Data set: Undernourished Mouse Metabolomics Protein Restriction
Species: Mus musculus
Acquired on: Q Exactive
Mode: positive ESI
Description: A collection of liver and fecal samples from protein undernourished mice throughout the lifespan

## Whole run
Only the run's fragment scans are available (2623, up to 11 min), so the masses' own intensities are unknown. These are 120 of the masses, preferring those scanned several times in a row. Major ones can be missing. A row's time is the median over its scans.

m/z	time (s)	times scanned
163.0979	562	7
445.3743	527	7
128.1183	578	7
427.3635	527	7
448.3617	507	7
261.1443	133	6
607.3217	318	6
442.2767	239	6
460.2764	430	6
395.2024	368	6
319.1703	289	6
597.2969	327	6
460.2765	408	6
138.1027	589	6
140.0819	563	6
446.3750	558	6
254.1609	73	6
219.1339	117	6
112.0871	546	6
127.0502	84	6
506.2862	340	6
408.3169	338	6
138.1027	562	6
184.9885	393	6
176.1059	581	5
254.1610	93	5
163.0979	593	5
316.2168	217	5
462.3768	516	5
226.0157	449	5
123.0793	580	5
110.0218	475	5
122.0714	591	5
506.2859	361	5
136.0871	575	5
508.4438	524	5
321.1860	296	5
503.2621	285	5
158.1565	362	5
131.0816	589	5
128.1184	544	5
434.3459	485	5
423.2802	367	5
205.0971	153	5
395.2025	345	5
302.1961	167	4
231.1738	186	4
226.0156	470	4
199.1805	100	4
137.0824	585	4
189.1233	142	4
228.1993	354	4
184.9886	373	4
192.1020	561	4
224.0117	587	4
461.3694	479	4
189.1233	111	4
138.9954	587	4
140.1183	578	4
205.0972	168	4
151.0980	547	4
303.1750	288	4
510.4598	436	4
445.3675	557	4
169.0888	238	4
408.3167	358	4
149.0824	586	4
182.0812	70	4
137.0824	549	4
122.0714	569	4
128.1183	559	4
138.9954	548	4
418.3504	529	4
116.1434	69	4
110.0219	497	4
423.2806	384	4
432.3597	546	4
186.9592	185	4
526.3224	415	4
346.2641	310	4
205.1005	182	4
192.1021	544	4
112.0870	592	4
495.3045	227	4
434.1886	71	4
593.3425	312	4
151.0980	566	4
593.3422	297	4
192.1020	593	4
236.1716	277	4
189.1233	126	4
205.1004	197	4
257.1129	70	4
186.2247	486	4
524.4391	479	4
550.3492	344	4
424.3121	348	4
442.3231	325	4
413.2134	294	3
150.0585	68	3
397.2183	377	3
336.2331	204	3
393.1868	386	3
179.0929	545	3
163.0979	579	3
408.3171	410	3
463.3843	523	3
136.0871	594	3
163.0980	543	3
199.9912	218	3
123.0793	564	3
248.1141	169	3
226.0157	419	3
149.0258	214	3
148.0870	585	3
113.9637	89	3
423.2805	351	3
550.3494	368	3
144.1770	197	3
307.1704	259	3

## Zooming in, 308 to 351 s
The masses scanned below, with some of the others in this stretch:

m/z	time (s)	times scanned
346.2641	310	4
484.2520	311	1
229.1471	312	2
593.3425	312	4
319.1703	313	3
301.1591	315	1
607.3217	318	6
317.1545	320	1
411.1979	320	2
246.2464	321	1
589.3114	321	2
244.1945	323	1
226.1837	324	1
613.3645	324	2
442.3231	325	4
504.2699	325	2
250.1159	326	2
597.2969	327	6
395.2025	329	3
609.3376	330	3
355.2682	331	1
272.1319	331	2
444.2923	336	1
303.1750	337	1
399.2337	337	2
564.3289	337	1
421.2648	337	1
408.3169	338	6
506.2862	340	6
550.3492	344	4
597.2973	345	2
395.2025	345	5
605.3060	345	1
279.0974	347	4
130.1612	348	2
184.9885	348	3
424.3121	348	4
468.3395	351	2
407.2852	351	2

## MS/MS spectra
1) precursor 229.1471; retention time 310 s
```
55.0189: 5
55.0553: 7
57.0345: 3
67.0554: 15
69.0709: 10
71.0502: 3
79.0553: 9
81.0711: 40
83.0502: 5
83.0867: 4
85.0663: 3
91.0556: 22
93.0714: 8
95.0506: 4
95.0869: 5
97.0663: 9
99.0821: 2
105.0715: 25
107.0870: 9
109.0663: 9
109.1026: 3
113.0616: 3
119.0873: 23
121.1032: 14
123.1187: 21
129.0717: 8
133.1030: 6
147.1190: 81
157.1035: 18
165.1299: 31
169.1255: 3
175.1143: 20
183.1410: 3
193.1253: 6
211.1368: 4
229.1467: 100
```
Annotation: Losses from the precursor: 3 H2O to 175.1143, CH2O2 + H2O to 165.1299.

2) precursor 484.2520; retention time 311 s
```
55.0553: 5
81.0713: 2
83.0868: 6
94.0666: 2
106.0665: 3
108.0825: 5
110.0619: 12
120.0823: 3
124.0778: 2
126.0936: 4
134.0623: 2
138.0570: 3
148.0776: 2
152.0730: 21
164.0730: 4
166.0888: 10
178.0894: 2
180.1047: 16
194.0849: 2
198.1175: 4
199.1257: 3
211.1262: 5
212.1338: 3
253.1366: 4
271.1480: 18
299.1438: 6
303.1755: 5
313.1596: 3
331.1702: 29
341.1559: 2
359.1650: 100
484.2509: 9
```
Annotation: Precursor ion composition C21H35FN7O3S+; no structure assigned.
Fragment ions:
108.0825: C4H11FNO+
110.0619: C3H9FNO2+
152.0730: C5H14NO2S+
164.0730: C6H14NO2S+
166.0888: C6H16NO2S+
180.1047: C7H18NO2S+
359.1650: C14H24FN6O2S+ (C7H11NO lost)
484.2509: C21H35FN7O3S+ (precursor)

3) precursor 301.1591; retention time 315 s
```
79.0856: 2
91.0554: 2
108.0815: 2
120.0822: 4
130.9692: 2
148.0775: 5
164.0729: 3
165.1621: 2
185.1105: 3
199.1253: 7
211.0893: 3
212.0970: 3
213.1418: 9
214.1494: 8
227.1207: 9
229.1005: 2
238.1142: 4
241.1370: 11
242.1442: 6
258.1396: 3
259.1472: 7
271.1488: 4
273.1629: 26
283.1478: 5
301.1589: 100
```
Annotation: Losses from the precursor: H2O to 283.1478, CO to 273.1629, C2H2O to 259.1472, C2H4O2 to 241.1370.

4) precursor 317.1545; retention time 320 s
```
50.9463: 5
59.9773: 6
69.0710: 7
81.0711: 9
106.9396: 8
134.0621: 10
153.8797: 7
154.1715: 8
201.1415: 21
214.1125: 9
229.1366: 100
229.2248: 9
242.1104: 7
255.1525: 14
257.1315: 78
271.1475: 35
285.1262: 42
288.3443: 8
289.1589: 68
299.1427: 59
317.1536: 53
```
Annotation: Losses from the precursor: H2O to 299.1427, CO to 289.1589.

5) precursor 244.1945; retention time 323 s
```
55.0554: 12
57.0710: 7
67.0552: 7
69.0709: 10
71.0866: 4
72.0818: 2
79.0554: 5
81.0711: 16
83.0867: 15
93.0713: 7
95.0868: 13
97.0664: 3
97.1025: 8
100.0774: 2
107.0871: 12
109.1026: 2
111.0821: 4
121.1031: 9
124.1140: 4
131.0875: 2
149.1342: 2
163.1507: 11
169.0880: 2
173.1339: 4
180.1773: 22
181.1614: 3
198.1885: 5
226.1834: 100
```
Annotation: Losses from the precursor: H2O to 226.1834, CH2O2 + H2O to 180.1773.

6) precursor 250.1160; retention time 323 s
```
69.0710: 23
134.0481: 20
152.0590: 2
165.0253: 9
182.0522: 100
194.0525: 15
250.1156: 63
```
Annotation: Losses from the precursor: C4H8 to 194.0525, C5H8 to 182.0522.

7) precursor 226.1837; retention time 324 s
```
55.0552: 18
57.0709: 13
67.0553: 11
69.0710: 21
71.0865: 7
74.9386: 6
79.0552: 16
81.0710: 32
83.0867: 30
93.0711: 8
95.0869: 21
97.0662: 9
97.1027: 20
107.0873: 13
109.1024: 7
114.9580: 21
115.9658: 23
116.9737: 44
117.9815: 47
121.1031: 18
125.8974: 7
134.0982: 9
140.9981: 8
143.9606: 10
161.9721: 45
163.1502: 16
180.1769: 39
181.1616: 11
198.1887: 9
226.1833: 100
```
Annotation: Losses from the precursor: CO to 198.1887, CH3NO to 181.1616, CH2O2 to 180.1769.

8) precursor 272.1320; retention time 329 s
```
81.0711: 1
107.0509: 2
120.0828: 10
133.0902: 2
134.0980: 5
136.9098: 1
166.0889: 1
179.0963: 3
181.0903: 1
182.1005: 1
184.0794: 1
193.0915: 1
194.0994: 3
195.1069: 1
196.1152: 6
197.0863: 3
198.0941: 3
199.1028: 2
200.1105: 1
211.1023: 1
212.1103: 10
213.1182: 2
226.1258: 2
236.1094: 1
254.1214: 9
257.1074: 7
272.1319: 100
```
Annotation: Losses from the precursor: H2O to 254.1214, CH2O2 to 226.1258, C2H4O2 to 212.1103.

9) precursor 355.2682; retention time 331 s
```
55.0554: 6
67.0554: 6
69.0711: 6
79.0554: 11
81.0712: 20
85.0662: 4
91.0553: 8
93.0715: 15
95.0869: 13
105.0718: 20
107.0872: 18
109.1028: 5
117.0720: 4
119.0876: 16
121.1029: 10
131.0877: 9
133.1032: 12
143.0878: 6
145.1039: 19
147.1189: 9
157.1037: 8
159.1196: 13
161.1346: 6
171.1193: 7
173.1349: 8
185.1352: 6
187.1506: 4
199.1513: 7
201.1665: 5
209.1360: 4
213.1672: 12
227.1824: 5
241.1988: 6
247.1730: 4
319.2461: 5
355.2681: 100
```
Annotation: Losses from the precursor: 2 H2O to 319.2461.

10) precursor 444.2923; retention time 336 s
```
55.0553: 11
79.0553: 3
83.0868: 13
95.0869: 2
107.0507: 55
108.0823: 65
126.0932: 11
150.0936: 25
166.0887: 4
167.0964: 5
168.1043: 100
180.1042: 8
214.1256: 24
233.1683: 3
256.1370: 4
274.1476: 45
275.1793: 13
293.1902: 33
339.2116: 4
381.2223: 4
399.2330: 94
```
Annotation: Best ion formula, uncertain: C21H43NNaO7+. This ion alone may not settle the call. Some main peaks are unassigned, so the spectrum may be mixed.

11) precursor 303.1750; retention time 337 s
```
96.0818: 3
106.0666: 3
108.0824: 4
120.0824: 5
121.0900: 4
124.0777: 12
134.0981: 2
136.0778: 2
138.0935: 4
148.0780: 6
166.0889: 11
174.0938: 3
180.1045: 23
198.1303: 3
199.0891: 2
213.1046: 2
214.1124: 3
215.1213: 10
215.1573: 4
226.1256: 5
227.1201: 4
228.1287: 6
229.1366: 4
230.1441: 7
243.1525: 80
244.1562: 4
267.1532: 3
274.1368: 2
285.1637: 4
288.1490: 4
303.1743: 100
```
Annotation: Losses from the precursor: C2H4O2 to 243.1525. Candidate ion formulas, none certain: C14H27N2O3S+, score 0.44.

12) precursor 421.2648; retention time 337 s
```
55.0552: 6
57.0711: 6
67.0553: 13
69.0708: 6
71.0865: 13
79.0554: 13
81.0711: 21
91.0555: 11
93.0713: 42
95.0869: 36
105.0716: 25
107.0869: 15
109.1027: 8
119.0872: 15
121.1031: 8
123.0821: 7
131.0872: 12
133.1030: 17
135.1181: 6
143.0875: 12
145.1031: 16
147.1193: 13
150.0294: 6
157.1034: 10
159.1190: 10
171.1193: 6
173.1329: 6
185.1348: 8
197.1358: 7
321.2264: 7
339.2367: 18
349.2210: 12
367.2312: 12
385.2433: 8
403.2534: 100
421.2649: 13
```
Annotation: Losses from the precursor: H2O to 403.2534. By mass alone: 173.1329 C13H17+, 150.0294 C6H4N3O2+.

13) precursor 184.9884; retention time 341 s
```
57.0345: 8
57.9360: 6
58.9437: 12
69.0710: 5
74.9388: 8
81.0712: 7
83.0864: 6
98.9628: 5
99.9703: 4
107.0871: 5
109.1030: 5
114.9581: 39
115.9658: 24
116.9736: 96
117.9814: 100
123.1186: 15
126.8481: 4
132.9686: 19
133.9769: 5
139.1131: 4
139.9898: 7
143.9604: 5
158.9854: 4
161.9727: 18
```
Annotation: Likely inorganic or metal-containing ion. This scan alone may not settle the call. Confidence 0.78.

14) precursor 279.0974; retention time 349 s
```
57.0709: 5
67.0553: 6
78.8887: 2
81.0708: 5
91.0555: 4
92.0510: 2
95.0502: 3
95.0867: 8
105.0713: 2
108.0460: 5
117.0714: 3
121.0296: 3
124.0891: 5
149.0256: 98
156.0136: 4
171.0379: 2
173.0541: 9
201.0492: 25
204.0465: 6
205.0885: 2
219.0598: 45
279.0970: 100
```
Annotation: Best ion formula, uncertain: C13H15N2O5+. The call may need more than this one scan. Confidence 0.71.

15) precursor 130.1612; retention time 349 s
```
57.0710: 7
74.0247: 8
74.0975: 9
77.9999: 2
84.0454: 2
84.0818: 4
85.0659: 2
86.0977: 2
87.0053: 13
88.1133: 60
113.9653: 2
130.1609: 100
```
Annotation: Losses from the precursor: C3H6 to 88.1133, C4H8 to 74.0975.

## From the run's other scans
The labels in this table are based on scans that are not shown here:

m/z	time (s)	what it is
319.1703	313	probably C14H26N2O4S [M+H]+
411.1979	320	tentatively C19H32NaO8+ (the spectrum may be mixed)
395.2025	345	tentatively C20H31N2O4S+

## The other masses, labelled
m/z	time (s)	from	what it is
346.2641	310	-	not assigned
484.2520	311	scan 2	C21H35FN7O3S+
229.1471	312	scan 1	not assigned
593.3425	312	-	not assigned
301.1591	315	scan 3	not assigned
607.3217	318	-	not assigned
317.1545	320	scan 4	not assigned
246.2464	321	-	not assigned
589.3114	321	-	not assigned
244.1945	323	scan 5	not assigned
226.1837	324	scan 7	not assigned
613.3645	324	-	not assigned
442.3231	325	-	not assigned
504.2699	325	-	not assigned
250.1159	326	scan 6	not assigned
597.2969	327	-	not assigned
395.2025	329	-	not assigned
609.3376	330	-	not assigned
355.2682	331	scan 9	not assigned
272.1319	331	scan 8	not assigned
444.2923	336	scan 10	tentatively C21H43NNaO7+ (the spectrum may be mixed)
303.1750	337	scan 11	not assigned
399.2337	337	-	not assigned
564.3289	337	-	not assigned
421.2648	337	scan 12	not assigned
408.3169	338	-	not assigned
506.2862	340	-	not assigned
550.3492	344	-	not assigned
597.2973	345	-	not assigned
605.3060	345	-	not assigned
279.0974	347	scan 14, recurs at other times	tentatively C13H15N2O5+ (perhaps background, or a peak's tail)
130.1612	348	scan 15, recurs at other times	not assigned (perhaps background, or a peak's tail)
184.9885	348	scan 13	probably an inorganic or metal-containing ion
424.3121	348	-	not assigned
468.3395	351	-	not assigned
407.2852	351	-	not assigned